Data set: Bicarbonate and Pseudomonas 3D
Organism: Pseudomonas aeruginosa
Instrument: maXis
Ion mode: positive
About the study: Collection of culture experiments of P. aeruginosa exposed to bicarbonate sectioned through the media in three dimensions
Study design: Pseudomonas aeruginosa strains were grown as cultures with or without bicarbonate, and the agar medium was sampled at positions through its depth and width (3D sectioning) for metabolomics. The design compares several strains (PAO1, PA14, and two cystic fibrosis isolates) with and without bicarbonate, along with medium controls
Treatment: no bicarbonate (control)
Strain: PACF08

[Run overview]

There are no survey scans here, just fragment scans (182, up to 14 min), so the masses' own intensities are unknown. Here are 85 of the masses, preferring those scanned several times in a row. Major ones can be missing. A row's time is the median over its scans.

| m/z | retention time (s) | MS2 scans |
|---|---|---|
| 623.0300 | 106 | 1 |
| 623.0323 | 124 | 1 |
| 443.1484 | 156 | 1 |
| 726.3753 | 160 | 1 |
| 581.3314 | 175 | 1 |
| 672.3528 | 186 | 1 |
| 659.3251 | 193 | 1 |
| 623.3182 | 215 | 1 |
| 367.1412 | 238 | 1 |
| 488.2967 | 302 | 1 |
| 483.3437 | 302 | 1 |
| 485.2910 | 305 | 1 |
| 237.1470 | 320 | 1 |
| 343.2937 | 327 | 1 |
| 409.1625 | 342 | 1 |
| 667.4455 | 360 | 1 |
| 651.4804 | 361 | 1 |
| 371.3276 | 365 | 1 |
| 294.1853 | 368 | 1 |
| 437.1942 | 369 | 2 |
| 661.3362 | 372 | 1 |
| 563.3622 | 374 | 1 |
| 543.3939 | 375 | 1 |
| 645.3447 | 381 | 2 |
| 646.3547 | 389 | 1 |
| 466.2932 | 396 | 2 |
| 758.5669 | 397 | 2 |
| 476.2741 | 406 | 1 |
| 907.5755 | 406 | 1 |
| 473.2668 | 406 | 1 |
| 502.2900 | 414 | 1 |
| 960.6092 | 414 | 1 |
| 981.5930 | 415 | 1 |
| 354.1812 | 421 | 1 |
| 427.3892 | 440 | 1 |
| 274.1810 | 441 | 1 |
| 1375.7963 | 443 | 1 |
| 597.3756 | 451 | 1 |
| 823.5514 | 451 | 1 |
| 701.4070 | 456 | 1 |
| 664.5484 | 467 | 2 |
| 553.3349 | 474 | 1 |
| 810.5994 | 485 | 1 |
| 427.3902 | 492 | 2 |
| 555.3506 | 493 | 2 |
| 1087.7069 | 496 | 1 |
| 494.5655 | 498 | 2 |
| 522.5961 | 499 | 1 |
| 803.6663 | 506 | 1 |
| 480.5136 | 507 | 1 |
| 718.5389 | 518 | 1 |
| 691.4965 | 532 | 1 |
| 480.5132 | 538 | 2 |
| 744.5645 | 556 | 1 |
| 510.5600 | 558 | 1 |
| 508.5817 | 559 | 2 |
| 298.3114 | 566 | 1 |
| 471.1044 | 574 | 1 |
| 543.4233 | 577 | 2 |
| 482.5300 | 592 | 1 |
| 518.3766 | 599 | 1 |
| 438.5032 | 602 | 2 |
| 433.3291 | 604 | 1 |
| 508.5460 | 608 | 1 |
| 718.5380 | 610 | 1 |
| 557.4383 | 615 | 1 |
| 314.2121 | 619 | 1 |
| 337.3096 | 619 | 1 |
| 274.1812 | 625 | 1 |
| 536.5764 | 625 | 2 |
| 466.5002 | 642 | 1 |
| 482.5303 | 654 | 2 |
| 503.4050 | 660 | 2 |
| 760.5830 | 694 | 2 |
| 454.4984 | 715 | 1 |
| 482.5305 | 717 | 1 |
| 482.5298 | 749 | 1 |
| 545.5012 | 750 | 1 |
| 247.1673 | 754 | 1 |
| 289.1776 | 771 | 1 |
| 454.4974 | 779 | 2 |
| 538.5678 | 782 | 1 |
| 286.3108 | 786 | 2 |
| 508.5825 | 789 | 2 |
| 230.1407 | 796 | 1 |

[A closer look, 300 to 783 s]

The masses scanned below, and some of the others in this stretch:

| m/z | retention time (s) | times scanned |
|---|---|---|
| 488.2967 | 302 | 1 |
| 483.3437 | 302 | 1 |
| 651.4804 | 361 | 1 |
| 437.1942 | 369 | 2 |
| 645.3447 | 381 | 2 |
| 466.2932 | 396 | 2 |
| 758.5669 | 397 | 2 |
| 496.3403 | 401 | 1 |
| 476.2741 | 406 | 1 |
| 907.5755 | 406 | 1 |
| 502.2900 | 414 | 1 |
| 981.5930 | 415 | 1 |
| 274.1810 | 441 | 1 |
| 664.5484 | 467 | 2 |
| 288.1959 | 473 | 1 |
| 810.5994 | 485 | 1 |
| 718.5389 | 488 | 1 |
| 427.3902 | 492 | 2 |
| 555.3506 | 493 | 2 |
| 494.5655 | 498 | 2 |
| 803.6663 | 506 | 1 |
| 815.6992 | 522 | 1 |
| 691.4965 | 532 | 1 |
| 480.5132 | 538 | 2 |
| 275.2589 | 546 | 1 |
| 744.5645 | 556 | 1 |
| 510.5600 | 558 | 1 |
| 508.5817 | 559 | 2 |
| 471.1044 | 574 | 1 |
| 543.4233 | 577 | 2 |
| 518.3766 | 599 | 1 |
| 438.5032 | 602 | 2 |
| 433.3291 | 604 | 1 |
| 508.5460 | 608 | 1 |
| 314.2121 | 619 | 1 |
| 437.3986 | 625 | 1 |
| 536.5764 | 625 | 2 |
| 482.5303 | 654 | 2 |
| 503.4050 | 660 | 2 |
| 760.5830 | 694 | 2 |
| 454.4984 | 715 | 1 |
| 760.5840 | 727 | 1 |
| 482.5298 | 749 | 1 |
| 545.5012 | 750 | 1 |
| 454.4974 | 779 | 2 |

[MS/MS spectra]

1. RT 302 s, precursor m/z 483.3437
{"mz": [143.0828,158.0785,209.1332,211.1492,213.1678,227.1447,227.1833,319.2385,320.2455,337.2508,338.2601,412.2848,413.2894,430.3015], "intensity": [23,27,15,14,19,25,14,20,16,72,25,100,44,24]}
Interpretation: glycocholic acid, CC(CCC(=O)NCC(=O)O)C1CCC2C3C(O)CC4CC(O)CCC4(C)C3CC(O)C12C or a close isomer (C26H43NO6, [M+NH4]+).
Peak formulas, by exact mass:
209.1332 = C16H17+
211.1492 = C16H19+
319.2385 = C19H31N2O2+
320.2455 = C19H32N2O2+•
337.2508 = C24H33O+
338.2601 = C24H34O+•
412.2848 = C26H38NO3+
Ranked candidates for C26H43NO6 [M+NH4]+:
glycocholic acid, CC(CCC(=O)NCC(=O)O)C1CCC2C3C(O)CC4CC(O)CCC4(C)C3CC(O)C12C, p=24%
CC(CCC(=O)NCC(=O)O)C1CCC2C3(O)CCC4CC(O)CCC4(C)C3CC(O)C12C, p=12%
CC(CCC(=O)NCC(=O)O)C1CCC2C3CC(O)C4CC(O)CCC4(C)C3CC(O)C12C, p=6%
glycohyocholic acid, CC(CCC(=O)NCC(=O)O)C1CCC2C3C(O)C(O)C4CC(O)CCC4(C)C3CCC12C, p=3%
something else, p=55%

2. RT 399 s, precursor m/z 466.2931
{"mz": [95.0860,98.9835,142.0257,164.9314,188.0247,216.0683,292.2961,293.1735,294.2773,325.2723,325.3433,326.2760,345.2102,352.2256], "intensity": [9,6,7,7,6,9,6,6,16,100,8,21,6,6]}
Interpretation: Level 3: LPE 17:1 | C22H44NO7P | [M+H]+. The chain is known only by its carbons and double bonds.
Peak formulas, by exact mass:
95.0860 = C7H11+
98.9835 = H4O4P+
142.0257 = C2H9NO4P+
294.2773 = C19H36NO+
325.2723 = C20H37O3+
352.2256 = C16H35NO5P+

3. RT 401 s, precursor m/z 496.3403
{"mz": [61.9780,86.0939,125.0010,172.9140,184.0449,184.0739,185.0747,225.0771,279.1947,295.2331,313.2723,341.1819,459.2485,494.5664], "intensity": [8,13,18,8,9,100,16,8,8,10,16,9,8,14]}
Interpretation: The ion is C24H51NO7P+. Likely class: Glycerophospholipids.
Peak formulas, by exact mass:
313.2723 = C19H37O3+

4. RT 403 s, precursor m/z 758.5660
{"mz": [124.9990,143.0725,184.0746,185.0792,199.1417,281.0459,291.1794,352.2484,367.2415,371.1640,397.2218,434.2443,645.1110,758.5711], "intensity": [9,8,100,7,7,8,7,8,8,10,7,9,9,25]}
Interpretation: Lipid: PC 34:2 (C42H80NO8P, [M+H]+).
Peak formulas, by exact mass:
124.9990 = C2H6O4P+
352.2484 = C20H34NO4+
758.5711 = precursor

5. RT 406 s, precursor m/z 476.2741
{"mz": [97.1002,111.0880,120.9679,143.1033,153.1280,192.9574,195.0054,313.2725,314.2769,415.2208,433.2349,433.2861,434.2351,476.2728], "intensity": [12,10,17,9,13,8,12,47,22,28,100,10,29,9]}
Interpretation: A weak lead: LPE 16:0, C21H44NO7P, [M+Na]+.
Peak formulas, by exact mass:
97.1002 = C7H13+
120.9679 = C2H2O4P+
153.1280 = C10H17O+
313.2725 = C19H37O3+
415.2208 = C19H37NaO6P+ loss of C2H7NO
433.2349 = C19H39NaO7P+ loss of C2H5N

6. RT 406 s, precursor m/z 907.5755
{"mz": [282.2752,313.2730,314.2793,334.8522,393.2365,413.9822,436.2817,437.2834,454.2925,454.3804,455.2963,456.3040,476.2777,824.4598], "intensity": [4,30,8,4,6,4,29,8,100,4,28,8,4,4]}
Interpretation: Comes out with scan 5, and together they fit one molecule, C21H44NO7P, as [M+Na]+ there and [2M+H]+ here. So this ion is probably C42H89N2O14P2+.
Peak formulas, by exact mass:
313.2730 = C19H37O3+

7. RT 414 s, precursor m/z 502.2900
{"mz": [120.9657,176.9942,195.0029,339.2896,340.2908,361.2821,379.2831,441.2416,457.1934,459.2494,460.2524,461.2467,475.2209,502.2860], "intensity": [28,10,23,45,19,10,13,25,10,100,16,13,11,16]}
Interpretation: The ion is C23H46NNaO7P+.
Peak formulas, by exact mass:
195.0029 = C3H9NaO6P+
339.2896 = C21H39O3+
379.2831 = C21H40NaO4+
459.2494 = C21H41NaO7P+ loss of C2H5N
502.2860 = precursor

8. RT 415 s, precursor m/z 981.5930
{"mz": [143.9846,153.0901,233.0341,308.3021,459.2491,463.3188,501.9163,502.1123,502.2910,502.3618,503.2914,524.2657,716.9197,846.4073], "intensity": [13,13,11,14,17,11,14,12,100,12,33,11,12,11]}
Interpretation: A weak lead: LPE 18:1, C23H46NO7P, [2M+Na]+. This ion alone may not settle the call.
Peak formulas, by exact mass:
143.9846 = C4H3NO3P+
153.0901 = C9H13O2+

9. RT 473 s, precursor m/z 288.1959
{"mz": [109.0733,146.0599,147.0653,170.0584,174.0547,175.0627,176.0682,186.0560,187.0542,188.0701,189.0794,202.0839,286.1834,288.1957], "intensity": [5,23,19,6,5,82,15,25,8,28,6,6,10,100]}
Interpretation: The ion is C18H26NO2+. Likely class: Quinolines and derivatives.
Peak formulas, by exact mass:
146.0599 = C9H8NO+
174.0547 = C10H8NO2+
175.0627 = C10H9NO2+•
188.0701 = C11H10NO2+
288.1957 = precursor

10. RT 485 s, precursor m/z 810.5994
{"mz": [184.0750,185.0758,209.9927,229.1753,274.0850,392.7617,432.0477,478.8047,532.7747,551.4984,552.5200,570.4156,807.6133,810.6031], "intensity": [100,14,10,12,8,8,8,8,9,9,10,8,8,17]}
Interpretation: PC 38:4, C46H84NO8P, [M+H]+; phosphatidylcholine by its class-specific fragments. Sum composition; the individual chains are not resolved.
Peak formulas, by exact mass:
184.0750 = C12H10NO+
570.4156 = C28H61NO8P+
810.6031 = precursor

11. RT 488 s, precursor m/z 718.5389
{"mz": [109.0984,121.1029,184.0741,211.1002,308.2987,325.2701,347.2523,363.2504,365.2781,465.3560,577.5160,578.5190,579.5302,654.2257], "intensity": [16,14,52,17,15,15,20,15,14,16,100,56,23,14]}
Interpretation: The ion is C39H77NO8P+.
Peak formulas, by exact mass:
211.1002 = C14H13NO+•
363.2504 = C22H35O4+
365.2781 = C19H42O4P+
465.3560 = C28H49O5+
577.5160 = C37H69O4+

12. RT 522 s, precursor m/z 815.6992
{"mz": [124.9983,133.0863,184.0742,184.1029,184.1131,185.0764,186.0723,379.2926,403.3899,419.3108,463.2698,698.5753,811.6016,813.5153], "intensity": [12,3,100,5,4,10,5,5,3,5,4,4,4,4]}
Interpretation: Fragments are those of a sphingomyelin. Mass fits SM 42:1;O2, C47H95N2O6P, as [M+H]+. Only the total of carbons and double bonds is known.
Peak formulas, by exact mass:
124.9983 = C4HN2O3+

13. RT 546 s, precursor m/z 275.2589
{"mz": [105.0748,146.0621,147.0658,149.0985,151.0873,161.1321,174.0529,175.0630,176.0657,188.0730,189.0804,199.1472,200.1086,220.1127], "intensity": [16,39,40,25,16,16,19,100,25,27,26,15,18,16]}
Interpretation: No confident formula. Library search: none.

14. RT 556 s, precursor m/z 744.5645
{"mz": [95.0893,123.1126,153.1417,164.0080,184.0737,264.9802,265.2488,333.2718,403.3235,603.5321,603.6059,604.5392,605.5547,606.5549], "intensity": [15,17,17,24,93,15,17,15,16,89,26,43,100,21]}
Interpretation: No confident formula. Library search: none.

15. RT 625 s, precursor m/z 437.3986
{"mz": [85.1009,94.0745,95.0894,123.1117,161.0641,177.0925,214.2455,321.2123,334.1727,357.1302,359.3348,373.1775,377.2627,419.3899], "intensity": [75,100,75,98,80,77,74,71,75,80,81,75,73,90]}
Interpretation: Ion formula probably C28H53O3+. Some main peaks are unassigned, so the spectrum may be mixed.

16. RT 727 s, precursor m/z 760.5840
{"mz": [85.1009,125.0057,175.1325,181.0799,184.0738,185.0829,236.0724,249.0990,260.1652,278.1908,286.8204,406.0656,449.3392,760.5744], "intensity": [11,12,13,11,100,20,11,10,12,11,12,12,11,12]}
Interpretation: Level 3: PC 34:1 | C42H82NO8P | [M+H]+. Only the total of carbons and double bonds is known.
Peak formulas, by exact mass:
85.1009 = C6H13+
175.1325 = C9H19O3+
184.0738 = C5H15NO4P+
185.0829 = C12H11NO+•
249.0990 = C13H15NO4+•
260.1652 = C16H22NO2+
278.1908 = C20H24N+
449.3392 = C24H50O5P+

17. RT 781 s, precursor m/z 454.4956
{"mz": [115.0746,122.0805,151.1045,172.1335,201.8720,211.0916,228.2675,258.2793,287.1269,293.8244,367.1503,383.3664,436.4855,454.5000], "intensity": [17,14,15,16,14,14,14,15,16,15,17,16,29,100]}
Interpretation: Ion formula probably C30H64NO+. This scan alone may not settle the call. Some main peaks are unassigned, so the spectrum may be mixed.

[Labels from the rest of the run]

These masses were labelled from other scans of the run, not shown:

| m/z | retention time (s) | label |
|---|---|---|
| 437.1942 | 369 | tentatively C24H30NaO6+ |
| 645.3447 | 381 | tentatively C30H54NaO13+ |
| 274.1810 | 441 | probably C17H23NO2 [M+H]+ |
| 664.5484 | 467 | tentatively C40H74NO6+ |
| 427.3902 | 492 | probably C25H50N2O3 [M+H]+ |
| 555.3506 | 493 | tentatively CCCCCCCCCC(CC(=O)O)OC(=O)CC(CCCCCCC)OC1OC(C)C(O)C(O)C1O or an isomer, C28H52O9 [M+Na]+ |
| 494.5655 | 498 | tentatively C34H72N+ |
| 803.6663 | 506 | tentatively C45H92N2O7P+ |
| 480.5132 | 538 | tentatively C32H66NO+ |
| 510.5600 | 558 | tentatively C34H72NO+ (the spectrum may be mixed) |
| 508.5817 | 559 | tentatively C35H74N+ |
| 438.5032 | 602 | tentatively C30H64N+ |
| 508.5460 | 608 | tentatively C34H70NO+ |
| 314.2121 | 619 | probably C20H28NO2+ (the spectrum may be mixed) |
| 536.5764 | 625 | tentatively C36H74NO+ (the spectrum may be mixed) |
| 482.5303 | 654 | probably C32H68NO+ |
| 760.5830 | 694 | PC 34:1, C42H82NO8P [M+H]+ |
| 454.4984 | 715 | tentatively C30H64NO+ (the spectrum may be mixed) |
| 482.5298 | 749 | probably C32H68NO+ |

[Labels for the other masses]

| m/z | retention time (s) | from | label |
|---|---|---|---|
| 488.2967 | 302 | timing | probably [M+Na]+ of the molecule that gives 483.3437 (glycocholic acid or an isomer) |
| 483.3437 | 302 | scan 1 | glycocholic acid or an isomer, C26H43NO6 [M+NH4]+ |
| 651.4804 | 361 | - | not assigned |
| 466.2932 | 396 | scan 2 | LPE 17:1, C22H44NO7P [M+H]+ |
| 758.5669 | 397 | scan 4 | PC 34:2, C42H80NO8P [M+H]+ |
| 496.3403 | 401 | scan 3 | C24H51NO7P+ |
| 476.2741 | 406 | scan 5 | tentatively LPE 16:0, C21H44NO7P [M+Na]+ |
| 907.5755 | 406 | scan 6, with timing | probably [2M+H]+ of the molecule that gives 476.2741 (tentatively LPE 16:0) |
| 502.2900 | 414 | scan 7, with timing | probably [M+Na]+ of the molecule that gives 981.5930 (tentatively LPE 18:1) |
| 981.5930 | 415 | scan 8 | tentatively LPE 18:1, C23H46NO7P [2M+Na]+ |
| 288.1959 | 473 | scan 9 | C18H26NO2+ |
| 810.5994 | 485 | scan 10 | PC 38:4, C46H84NO8P [M+H]+ |
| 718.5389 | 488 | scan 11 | C39H77NO8P+ |
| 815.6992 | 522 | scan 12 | SM 42:1;O2, C47H95N2O6P [M+H]+ |
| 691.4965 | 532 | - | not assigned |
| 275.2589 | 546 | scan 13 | not assigned |
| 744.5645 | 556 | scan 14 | not assigned |
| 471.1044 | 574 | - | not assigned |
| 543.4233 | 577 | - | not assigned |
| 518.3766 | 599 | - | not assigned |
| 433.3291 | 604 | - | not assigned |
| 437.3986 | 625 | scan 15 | tentatively C28H53O3+ (the spectrum may be mixed) |
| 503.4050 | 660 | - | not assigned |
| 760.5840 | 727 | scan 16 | PC 34:1, C42H82NO8P [M+H]+ |
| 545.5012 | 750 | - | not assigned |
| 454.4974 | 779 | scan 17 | tentatively C30H64NO+ (the spectrum may be mixed) |

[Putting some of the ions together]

- At 302 s, 2 masses probably come from one molecule, glycocholic acid or an isomer (C26H43NO6): 483.3437 [M+NH4]+ and 488.2967 [M+Na]+.
- At 406 s, 2 masses probably come from one molecule, tentatively LPE 16:0 (C21H44NO7P): 476.2741 [M+Na]+ and 907.5755 [2M+H]+.
- At 415 s, 2 masses probably come from one molecule, tentatively LPE 18:1 (C23H46NO7P): 981.5930 [2M+Na]+ and 502.2900 [M+Na]+.